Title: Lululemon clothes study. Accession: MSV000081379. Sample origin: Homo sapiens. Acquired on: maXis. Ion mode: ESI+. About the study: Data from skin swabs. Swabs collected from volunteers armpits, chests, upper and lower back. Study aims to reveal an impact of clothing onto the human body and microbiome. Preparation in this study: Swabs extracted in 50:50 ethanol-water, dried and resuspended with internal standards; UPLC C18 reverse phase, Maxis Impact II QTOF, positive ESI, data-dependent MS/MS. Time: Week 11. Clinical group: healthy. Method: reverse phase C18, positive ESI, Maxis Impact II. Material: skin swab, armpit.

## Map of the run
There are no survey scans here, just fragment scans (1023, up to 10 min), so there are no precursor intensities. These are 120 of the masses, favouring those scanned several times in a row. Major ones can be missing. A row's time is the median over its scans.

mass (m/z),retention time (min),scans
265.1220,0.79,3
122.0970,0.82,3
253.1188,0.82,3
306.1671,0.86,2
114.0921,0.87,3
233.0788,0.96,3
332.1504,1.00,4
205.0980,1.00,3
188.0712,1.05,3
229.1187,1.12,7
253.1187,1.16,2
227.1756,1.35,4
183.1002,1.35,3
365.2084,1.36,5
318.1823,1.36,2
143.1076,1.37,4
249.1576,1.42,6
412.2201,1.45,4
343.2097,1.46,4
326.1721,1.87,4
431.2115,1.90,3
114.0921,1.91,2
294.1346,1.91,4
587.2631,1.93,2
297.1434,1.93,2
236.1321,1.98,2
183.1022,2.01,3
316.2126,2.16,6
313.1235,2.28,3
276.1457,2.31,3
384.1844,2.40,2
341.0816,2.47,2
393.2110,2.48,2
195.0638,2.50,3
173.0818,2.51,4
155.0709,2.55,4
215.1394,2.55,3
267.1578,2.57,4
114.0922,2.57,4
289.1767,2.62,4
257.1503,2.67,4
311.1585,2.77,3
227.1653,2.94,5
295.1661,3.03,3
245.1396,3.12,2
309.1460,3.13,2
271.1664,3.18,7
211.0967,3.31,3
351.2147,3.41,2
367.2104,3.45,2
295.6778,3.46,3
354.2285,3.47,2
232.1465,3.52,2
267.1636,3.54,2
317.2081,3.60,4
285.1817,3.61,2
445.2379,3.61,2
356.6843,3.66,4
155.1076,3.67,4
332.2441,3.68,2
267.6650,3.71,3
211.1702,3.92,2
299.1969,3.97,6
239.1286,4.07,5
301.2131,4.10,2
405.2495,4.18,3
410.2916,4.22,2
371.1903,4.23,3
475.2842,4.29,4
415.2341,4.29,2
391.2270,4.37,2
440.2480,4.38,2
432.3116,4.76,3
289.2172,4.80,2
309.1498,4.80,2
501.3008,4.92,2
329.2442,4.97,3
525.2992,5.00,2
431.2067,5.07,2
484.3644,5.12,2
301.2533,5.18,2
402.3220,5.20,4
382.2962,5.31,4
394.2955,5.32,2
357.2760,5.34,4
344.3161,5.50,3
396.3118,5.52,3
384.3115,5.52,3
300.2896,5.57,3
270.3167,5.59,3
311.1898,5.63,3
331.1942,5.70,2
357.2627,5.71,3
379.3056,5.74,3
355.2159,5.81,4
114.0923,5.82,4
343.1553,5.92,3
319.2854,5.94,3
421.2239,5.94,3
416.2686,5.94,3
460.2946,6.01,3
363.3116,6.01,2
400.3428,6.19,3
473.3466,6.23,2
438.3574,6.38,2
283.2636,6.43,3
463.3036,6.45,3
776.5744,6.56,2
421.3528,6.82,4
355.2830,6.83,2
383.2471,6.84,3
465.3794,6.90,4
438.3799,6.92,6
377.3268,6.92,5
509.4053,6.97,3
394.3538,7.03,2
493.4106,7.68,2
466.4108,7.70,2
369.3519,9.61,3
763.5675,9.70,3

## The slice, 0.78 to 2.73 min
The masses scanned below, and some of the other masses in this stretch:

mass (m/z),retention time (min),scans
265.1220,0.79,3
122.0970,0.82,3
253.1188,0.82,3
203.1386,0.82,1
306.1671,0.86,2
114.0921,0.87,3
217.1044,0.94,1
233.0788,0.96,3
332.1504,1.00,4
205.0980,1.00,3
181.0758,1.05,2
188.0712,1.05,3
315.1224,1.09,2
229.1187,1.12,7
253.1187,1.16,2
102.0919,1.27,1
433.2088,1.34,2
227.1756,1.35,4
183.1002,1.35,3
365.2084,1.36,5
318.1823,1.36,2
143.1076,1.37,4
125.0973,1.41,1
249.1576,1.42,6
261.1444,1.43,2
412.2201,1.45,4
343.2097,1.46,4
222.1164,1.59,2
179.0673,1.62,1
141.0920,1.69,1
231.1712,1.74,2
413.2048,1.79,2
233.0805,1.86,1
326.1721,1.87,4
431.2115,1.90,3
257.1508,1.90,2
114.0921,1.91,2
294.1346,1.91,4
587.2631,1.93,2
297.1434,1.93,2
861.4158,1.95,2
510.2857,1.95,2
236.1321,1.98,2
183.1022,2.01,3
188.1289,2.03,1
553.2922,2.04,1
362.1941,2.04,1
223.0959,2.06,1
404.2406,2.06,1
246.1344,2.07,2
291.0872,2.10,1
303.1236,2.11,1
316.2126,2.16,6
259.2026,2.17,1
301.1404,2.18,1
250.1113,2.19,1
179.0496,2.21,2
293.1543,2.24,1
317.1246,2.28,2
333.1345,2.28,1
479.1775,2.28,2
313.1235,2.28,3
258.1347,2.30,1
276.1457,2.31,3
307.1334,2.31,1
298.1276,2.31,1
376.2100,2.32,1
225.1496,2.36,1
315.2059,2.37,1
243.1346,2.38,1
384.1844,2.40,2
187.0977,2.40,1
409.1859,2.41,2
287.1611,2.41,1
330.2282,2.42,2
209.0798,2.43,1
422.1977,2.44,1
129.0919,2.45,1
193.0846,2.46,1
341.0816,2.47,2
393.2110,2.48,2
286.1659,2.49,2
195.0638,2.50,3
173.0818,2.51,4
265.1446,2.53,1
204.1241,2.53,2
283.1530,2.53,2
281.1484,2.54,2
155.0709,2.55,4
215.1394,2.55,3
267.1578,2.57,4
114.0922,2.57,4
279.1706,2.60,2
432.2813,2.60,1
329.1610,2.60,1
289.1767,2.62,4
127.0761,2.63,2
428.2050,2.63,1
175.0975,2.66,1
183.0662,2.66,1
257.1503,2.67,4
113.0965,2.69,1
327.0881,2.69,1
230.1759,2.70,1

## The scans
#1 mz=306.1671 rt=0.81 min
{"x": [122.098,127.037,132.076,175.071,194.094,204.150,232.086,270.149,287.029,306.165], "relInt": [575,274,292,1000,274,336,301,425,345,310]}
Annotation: Best ion formula, uncertain: C12H24N3O6+. A better scan would help confirm this.
Peak formulas, by exact mass: 306.165 = C12H24N3O6+ (precursor); 194.094 = C9H12N3O2+; 175.071 = C6H11N2O4+; 132.076 = C4H10N3O2+; 122.098 = C8H12N+
Candidates for C12H23N3O6 [M+H]+, with the chance of each: Leu-Ser-Ser, CC(C)CC(N)C(=O)NC(CO)C(=O)NC(CO)C(=O)O (0.13); Ser-Ser-Ile, CCC(C)C(NC(=O)C(CO)NC(=O)C(N)CO)C(=O)O (0.10); Ser-Ser-Leu, CC(C)CC(NC(=O)C(CO)NC(=O)C(N)CO)C(=O)O (0.10); Ser-Leu-Ser, CC(C)CC(NC(=O)C(N)CO)C(=O)NC(CO)C(=O)O (0.03); not listed (0.64)

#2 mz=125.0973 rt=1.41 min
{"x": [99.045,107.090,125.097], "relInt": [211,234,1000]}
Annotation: The ion is C8H13O+. A better scan would help confirm this.

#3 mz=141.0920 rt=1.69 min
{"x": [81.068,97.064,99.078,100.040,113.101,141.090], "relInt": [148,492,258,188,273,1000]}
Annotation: Best ion formula, uncertain: C8H13O2+.

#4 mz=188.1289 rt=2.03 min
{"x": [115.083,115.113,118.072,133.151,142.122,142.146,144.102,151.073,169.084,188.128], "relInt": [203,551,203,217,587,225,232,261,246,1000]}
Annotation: Ion C9H18NO3+, likely [M+H]+ of C9H17NO3; structure open.

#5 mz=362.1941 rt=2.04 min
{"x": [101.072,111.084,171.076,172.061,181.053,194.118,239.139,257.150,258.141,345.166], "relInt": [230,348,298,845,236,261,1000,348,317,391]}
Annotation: Mass differences fit NH3 to 345.166. Fragments with one fitting formula: 101.072 C4H9N2O+.

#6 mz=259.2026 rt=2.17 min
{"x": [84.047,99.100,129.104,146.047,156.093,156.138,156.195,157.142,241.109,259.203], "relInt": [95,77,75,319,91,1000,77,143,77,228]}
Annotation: Ion C13H27N2O3+, likely [M+H]+ of C13H26N2O3; structure open. A better scan would help confirm this.
Peak formulas, by exact mass: 259.203 = C13H27N2O3+ (precursor); 156.138 = C9H18NO+; 129.104 = C6H13N2O+

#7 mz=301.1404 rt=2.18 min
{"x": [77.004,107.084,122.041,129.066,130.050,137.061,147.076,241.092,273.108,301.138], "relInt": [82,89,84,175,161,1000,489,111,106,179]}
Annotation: Best ion formula, uncertain: C13H21N2O6+.
Peak formulas, by exact mass: 301.138 = C13H21N2O6+ (precursor); 273.108 = C11H17N2O6+ (loss of C2H4); 147.076 = C5H11N2O3+; 137.061 = C8H9O2+; 130.050 = C5H8NO3+; 129.066 = C5H9N2O2+; 107.084 = C8H11+

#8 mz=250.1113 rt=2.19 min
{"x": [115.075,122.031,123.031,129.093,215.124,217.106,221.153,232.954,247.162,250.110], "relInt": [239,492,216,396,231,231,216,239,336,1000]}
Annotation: Best ion formula, uncertain: C10H20NO4S+. A better scan would help confirm this. Much of the strong signal is not assigned to this ion.

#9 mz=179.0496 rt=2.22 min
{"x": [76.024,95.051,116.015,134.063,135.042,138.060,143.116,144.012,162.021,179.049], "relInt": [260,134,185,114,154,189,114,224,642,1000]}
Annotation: [M+H]+ of C5H10N2O3S; a weak lead is Cys-gly, NC(CS)C(=O)NCC(=O)O or something close to it.

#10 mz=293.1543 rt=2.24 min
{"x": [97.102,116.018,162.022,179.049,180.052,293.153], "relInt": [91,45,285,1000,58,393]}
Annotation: [M+H]+ of C12H24N2O4S; probably S-(1-hydroxy-3-methylhexan-3-yl)-cysteinylglycine, CCCC(C)(CCO)SCC(N)C(=O)NCC(=O)O or a near isomer.
Peak formulas, by exact mass: 293.153 = C12H25N2O4S+ (precursor); 179.049 = C5H11N2O3S+; 162.022 = C5H8NO3S+; 116.018 = C4H6NOS+; 97.102 = C7H13+

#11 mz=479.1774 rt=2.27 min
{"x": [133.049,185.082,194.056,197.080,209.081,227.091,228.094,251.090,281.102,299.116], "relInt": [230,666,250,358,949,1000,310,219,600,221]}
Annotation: [M+H]+ of C20H30O13; probably Kelampayoside A, COc1cc(OC2OC(COC3OCC(O)(CO)C3O)C(O)C(O)C2O)cc(OC)c1OC or a near isomer.
Peak formulas, by exact mass: 299.116 = C14H19O7+; 281.102 = C14H17O6+; 251.090 = C13H15O5+; 227.091 = C11H15O5+; 209.081 = C11H13O4+; 197.080 = C10H13O4+; 185.082 = C9H13O4+; 133.049 = C5H9O4+
Candidates for C20H30O13 [M+H]+, with the chance of each: Kelampayoside A, COc1cc(OC2OC(COC3OCC(O)(CO)C3O)C(O)C(O)C2O)cc(OC)c1OC (0.24); COc1cc(OC2OC(COC3OCC(O)C(O)C3O)C(O)C(O)C2O)cc(OC)c1OC (0.03); not listed (0.73)

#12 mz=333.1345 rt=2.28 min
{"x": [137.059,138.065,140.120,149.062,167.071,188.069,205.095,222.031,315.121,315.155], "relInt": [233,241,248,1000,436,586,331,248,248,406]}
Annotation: Best ion formula, uncertain: C18H21O6+. A better scan would help confirm this. Much of the strong signal is not assigned to this ion.

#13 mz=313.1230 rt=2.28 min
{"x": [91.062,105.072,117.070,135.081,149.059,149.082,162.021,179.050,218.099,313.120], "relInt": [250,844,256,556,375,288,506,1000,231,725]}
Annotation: Ion C14H21N2O4S+, likely [M+H]+ of C14H20N2O4S; structure open. A better scan would help confirm this.
Peak formulas, by exact mass: 313.120 = C14H21N2O4S+ (precursor); 218.099 = C13H16NS+ (loss of CH5NO4); 149.082 = C6H13O4+; 149.059 = C9H9O2+; 135.081 = C9H11O+; 117.070 = C9H9+

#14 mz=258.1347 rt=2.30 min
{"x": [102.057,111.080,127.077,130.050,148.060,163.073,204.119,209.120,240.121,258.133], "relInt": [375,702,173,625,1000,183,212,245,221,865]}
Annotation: Best ion formula, uncertain: C12H20NO5+. A better scan would help confirm this.
Peak formulas, by exact mass: 258.133 = C12H20NO5+ (precursor); 240.121 = C12H18NO4+ (loss of H2O); 148.060 = C5H10NO4+; 130.050 = C5H8NO3+; 127.077 = C7H11O2+; 111.080 = C7H11O+; 102.057 = C4H8NO2+
Candidates for C12H19NO5 [M+H]+, with the chance of each: 2-[[(E)-hept-5-enoyl]amino]pentanedioic acid, CC=CCCCC(=O)NC(CCC(=O)O)C(=O)O (0.15); 2-[[(E)-hept-2-enoyl]amino]pentanedioic acid, CCCCC=CC(=O)NC(CCC(=O)O)C(=O)O (0.12); 2-(hept-6-enoylamino)pentanedioic acid, C=CCCCCC(=O)NC(CCC(=O)O)C(=O)O (0.11); 2-[[(E)-hept-4-enoyl]amino]pentanedioic acid, CCC=CCCC(=O)NC(CCC(=O)O)C(=O)O (0.08); not listed (0.54)

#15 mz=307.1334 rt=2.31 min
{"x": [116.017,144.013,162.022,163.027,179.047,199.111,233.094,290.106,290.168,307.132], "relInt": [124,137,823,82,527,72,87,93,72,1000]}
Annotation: Mass differences fit NH3 to 290.106. Formula candidates: C12H23N2O5S+ 0.12.

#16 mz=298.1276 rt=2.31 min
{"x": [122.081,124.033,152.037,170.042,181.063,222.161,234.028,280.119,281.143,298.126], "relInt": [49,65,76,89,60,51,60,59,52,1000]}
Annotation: The ion is C12H21NNaO6+. Another ion of the same compound would help confirm this.

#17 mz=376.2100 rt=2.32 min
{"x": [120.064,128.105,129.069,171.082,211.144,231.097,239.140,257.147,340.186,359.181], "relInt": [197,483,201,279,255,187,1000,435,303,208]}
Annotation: Mass differences fit NH3 to 359.181. Fragments with one fitting formula: 120.064 C4H10NO3+. Formula candidates: C16H30N3O7+ 0.26.

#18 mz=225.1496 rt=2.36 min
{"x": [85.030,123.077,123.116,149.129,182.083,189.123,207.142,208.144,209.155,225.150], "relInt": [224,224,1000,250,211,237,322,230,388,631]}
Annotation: Best ion formula, uncertain: C13H21O3+.

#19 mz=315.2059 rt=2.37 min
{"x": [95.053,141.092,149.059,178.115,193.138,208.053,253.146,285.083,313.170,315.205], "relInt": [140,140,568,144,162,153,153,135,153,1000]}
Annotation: Best ion formula, uncertain: C19H27N2O2+.

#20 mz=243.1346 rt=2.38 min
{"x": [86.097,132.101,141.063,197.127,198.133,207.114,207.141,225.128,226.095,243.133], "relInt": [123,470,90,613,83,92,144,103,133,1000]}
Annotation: Ion C11H19N2O4+, likely [M+H]+ of C11H18N2O4; structure open.
Peak formulas, by exact mass: 243.133 = C11H19N2O4+ (precursor); 207.114 = C11H15N2O2+ (loss of 2 H2O); 197.127 = C10H17N2O2+ (loss of CH2O2); 132.101 = C6H14NO2+; 86.097 = C5H12N+
Candidates for C11H18N2O4 [M+H]+, with the chance of each: Pyroglutamylleucine, CC(C)CC(NC(=O)C1CCC(=O)N1)C(=O)O (0.38); PyroglutamylIsoleucine, CCC(C)C(NC(=O)C1CCC(=O)N1)C(=O)O (0.17); 2-[(5-oxopyrrolidine-2-carbonyl)amino]hexanoic acid, CCCCC(NC(=O)C1CCC(=O)N1)C(=O)O (0.05); not listed (0.40)

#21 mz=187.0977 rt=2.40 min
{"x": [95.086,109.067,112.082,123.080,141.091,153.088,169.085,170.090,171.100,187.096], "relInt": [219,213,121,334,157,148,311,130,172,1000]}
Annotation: The ion is C9H15O4+. A better scan would help confirm this.

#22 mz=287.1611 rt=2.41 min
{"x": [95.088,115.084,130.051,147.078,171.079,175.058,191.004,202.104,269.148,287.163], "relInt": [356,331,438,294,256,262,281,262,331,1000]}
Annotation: Ion C13H23N2O5+, likely [M+H]+ of C13H22N2O5; structure open. A better scan would help confirm this.
Peak formulas, by exact mass: 287.163 = C13H23N2O5+ (precursor); 269.148 = C13H21N2O4+ (loss of H2O); 175.058 = C7H11O5+; 171.079 = C12H11O+; 147.078 = C5H11N2O3+; 130.051 = C5H8NO3+

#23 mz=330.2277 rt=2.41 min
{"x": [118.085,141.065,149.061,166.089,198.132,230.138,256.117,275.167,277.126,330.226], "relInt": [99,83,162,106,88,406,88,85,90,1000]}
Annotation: Best ion formula, uncertain: C17H32NO5+. A better scan would help confirm this.

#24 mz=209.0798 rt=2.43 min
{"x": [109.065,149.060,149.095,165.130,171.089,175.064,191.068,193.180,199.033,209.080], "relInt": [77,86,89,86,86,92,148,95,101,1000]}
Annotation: Best ion formula, uncertain: C9H14NaO4+. A better scan would help confirm this.

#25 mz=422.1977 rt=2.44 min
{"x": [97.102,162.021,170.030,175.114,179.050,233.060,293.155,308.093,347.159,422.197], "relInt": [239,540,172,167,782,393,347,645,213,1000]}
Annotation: Mass differences fit C5H7NO3 to 293.155. Fragments with one fitting formula: 97.102 C7H13+.

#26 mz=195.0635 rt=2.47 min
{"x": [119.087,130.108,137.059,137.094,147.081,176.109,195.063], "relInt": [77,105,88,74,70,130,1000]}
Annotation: Best ion formula, uncertain: C8H12NaO4+. Another ion of the same compound would help confirm this.

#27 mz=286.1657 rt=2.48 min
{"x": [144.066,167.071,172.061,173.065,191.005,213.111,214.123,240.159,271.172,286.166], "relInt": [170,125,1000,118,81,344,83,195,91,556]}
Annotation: Ion C14H24NO5+, likely [M+H]+ of C14H23NO5; structure open. Class: Carboxylic acids and derivatives. A better scan would help confirm this.
Peak formulas, by exact mass: 286.166 = C14H24NO5+ (precursor); 240.159 = C13H22NO3+ (loss of CH2O2); 214.123 = C14H16NO+; 213.111 = C11H17O4+ (loss of C3H7NO); 172.061 = C7H10NO4+; 167.071 = C9H11O3+; 144.066 = C6H10NO3+

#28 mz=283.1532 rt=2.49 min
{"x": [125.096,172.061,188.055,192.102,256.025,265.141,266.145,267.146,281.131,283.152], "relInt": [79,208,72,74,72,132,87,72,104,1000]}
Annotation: Best ion formula, uncertain: C15H23O5+. A better scan would help confirm this.

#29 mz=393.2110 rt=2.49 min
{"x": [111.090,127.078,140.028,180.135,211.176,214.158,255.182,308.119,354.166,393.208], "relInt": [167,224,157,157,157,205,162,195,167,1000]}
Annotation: Best ion formula, uncertain: C16H34NaO9+. Another ion of the same compound would help confirm this.

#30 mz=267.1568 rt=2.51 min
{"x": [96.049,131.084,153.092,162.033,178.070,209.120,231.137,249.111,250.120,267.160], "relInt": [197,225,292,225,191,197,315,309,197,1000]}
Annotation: Best ion formula, uncertain: C15H23O4+. A better scan would help confirm this. Much of the strong signal is not assigned to this ion.

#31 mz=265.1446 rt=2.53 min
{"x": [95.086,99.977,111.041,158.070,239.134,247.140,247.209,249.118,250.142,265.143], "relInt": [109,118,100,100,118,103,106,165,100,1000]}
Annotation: Best ion formula, uncertain: C15H21O4+. A better scan would help confirm this.

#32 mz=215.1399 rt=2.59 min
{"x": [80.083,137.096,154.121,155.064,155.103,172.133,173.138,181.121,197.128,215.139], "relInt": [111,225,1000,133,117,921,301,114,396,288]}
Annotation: Tentatively Dethiobiotin, CC1NC(=O)NC1CCCCCC(=O)O (C10H18N2O3, [M+H]+). A better scan would help confirm this.
Peak formulas, by exact mass: 215.139 = C10H19N2O3+ (precursor); 197.128 = C10H17N2O2+ (loss of H2O); 172.133 = C9H18NO2+ (loss of HNCO); 154.121 = C9H16NO+ (loss of CH3NO2); 137.096 = C9H13O+ (loss of CH6N2O2)
Candidates for C10H18N2O3 [M+H]+, with the chance of each: Dethiobiotin, CC1NC(=O)NC1CCCCCC(=O)O (0.69); not listed (0.31)

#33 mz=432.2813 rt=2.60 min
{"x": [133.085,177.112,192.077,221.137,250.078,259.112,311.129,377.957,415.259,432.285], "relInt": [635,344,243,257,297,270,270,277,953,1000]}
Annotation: The ion is C18H42NO10+. A better scan would help confirm this.

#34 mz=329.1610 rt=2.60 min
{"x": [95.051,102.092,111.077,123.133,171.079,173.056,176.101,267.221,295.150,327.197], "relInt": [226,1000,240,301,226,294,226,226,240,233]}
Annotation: Best ion formula, uncertain: C16H25O7+. A better scan would help confirm this. Much of the strong signal is not assigned to this ion.

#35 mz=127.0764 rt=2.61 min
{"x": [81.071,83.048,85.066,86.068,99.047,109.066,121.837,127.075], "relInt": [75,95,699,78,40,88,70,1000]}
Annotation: Ion C7H11O2+, likely [M+H]+ of C7H10O2; structure open.
Peak formulas, by exact mass: 127.075 = C7H11O2+ (precursor); 109.066 = C7H9O+ (loss of H2O); 85.066 = C5H9O+ (loss of C2H2O); 83.048 = C5H7O+ (loss of C2H4O); 81.071 = C6H9+ (loss of CH2O2)
Candidates for C7H10O2 [M+H]+, with the chance of each: 5-methylhex-4-ene-2,3-dione, CC(=O)C(=O)C=C(C)C (0.28); 3-methylhex-3-ene-2,5-dione, CC(=O)C=C(C)C(C)=O (0.12); hept-3-ene-2,6-dione, CC(=O)C=CCC(C)=O (0.04); not listed (0.56)

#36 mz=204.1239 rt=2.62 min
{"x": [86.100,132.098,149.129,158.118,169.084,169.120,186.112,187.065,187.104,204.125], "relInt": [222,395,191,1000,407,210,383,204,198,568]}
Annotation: Best ion formula, uncertain: C9H18NO4+.

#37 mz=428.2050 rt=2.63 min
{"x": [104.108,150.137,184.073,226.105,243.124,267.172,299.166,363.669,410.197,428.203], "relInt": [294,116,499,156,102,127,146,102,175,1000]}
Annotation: Tentatively the lipid LPC 9:1;O2 (C17H34NO9P, [M+H]+). A better scan would help confirm this.
Peak formulas, by exact mass: 428.203 = C17H35NO9P+ (precursor); 410.197 = C17H33NO8P+ (loss of H2O); 267.172 = C12H28O4P+; 243.124 = C12H19O5+; 184.073 = C5H15NO4P+; 104.108 = C5H14NO+

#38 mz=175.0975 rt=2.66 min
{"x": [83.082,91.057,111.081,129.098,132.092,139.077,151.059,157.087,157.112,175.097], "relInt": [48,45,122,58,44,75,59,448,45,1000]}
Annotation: Ion C8H15O4+, likely [M+H]+ of C8H14O4; structure open.
Peak formulas, by exact mass: 175.097 = C8H15O4+ (precursor); 157.087 = C8H13O3+ (loss of H2O); 139.077 = C8H11O2+ (loss of 2 H2O); 111.081 = C7H11O+ (loss of CH2O2 + H2O)

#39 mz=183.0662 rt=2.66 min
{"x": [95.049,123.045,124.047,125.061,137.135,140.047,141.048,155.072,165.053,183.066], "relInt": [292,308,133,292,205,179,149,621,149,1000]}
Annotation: Ion C9H11O4+, likely [M+H]+ of C9H10O4; structure open.
Peak formulas, by exact mass: 183.066 = C9H11O4+ (precursor); 165.053 = C9H9O3+ (loss of H2O); 155.072 = C8H11O3+ (loss of CO); 125.061 = C7H9O2+ (loss of C2H2O2); 123.045 = C7H7O2+ (loss of C2H4O2); 95.049 = C6H7O+ (loss of C3H4O3)
Candidates for C9H10O4 [M+H]+, with the chance of each: 3-acetyl-7,9-dioxatricyclo[4.2.1.02,4]nonan-5-one, CC(=O)C1C2C(=O)C3OCC(O3)C12 (0.05); 6-oxaspiro[4.5]decane-4,7,10-trione, O=C1CCC(=O)C2(CCCC2=O)O1 (0.05); 2-hydroxy-4,6-dimethoxybenzaldehyde, COc1cc(O)c(C=O)c(OC)c1 (0.04); Syringaldehyde, COc1cc(C=O)cc(OC)c1O (0.03); not listed (0.83)

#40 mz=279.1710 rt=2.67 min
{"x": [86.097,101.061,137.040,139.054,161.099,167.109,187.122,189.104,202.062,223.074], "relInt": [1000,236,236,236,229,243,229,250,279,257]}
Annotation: Fragments with one fitting formula: 86.097 C5H12N+. Formula candidates: C15H23N2O3+ 0.16.

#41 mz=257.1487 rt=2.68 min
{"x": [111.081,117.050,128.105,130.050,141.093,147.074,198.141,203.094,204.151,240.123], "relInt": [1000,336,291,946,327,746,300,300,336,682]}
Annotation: Mass differences fit NH3 to 240.123, C5H7NO3 to 128.105.

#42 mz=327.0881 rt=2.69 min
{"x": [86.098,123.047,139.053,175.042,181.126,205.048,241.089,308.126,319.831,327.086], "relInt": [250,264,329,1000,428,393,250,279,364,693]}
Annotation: Mass differences fit C3H2O3 to 241.089. Fragments with one fitting formula: 86.098 C5H12N+.

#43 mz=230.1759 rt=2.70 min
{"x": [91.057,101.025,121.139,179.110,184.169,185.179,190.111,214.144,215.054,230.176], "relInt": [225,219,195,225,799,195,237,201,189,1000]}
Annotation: Best ion formula, uncertain: C12H24NO3+.

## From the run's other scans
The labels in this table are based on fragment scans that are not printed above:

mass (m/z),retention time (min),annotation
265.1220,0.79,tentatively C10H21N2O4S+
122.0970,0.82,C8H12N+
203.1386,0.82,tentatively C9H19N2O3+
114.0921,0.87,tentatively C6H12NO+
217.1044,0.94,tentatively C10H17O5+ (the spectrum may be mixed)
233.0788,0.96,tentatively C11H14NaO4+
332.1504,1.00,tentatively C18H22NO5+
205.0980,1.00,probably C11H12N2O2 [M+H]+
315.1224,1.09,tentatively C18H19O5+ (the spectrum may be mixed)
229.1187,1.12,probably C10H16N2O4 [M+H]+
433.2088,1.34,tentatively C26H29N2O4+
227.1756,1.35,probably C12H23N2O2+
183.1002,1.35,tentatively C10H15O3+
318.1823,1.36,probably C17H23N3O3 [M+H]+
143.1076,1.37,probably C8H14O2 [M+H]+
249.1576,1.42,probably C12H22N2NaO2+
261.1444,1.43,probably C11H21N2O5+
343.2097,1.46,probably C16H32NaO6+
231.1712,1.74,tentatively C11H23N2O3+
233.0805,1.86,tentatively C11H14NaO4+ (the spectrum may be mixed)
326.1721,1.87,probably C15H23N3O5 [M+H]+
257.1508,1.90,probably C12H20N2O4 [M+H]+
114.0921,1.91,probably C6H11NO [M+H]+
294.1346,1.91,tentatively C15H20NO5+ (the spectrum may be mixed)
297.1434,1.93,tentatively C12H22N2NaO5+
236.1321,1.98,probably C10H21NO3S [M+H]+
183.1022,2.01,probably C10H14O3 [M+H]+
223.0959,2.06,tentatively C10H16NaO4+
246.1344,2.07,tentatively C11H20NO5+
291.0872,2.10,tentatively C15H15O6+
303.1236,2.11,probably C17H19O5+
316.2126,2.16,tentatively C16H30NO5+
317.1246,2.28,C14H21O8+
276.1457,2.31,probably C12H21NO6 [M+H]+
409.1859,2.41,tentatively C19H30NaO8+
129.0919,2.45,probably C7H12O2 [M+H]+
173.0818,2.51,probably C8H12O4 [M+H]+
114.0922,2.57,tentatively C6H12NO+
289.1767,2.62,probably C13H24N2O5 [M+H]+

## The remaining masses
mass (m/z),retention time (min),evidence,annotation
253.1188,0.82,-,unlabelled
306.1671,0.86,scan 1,tentatively C12H24N3O6+
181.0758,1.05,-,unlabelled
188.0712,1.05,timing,probably [M+H-NH3]+ of the molecule that gives 205.0980 (C11H12N2O2)
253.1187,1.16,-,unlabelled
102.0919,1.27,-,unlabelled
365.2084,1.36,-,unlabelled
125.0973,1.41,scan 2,probably C8H13O+
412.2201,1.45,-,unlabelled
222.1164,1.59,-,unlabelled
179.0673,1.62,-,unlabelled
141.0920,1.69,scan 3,tentatively C8H13O2+
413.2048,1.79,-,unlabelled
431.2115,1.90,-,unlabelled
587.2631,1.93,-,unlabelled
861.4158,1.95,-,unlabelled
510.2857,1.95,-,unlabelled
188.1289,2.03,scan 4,probably C9H17NO3 [M+H]+
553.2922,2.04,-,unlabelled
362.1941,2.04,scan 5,unlabelled
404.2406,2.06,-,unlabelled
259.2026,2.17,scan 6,probably C13H26N2O3 [M+H]+
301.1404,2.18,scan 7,tentatively C13H21N2O6+
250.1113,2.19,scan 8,tentatively C10H20NO4S+ (the spectrum may be mixed)
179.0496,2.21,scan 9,"tentatively Cys-gly or an isomer, C5H10N2O3S [M+H]+"
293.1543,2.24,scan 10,"likely S-(1-hydroxy-3-methylhexan-3-yl)-cysteinylglycine or an isomer, C12H24N2O4S [M+H]+"
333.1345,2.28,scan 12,tentatively C18H21O6+ (the spectrum may be mixed)
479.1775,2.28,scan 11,"likely Kelampayoside A or an isomer, C20H30O13 [M+H]+"
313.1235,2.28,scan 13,probably C14H20N2O4S [M+H]+
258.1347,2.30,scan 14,tentatively C12H20NO5+
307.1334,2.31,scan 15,unlabelled
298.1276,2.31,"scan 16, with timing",probably [M+Na]+ of the molecule that gives 276.1457 (C12H21NO6)
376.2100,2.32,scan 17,unlabelled
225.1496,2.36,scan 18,tentatively C13H21O3+
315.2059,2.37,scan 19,tentatively C19H27N2O2+
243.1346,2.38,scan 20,probably C11H18N2O4 [M+H]+
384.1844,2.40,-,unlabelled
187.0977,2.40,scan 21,probably C9H15O4+
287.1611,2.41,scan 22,probably C13H22N2O5 [M+H]+
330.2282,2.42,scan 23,tentatively C17H32NO5+
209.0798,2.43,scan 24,tentatively C9H14NaO4+
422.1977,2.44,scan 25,unlabelled
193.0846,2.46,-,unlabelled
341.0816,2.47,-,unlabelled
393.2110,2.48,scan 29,tentatively C16H34NaO9+
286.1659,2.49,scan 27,probably C14H23NO5 [M+H]+
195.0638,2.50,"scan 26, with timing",probably [M+Na]+ of the molecule that gives 173.0818 (C8H12O4)
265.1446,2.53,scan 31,tentatively C15H21O4+
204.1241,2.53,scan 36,tentatively C9H18NO4+
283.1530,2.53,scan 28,tentatively C15H23O5+
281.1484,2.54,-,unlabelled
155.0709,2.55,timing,probably [M+H-H2O]+ of the molecule that gives 173.0818 (C8H12O4)
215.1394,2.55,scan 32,"tentatively Dethiobiotin, C10H18N2O3 [M+H]+"
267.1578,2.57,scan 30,tentatively C15H23O4+ (the spectrum may be mixed)
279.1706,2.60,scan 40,unlabelled
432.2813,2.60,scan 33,probably C18H42NO10+
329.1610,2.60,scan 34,tentatively C16H25O7+ (the spectrum may be mixed)
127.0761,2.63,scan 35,probably C7H10O2 [M+H]+
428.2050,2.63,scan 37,"tentatively LPC 9:1;O2, C17H34NO9P [M+H]+"
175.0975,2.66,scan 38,probably C8H14O4 [M+H]+
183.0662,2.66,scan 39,probably C9H10O4 [M+H]+
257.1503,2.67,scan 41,unlabelled
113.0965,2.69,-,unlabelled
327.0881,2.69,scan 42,unlabelled
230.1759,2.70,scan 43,tentatively C12H24NO3+

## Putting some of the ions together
- At 1.00 min, 2 masses probably come from one molecule, C11H12N2O2: 205.0980 [M+H]+ and 188.0712 [M+H-NH3]+.
- At 2.31 min, 2 masses probably come from one molecule, C12H21NO6: 276.1457 [M+H]+ and 298.1276 [M+Na]+.
- At 2.51 min, 3 masses probably come from one molecule, C8H12O4: 173.0818 [M+H]+, 195.0638 [M+Na]+ and 155.0709 [M+H-H2O]+.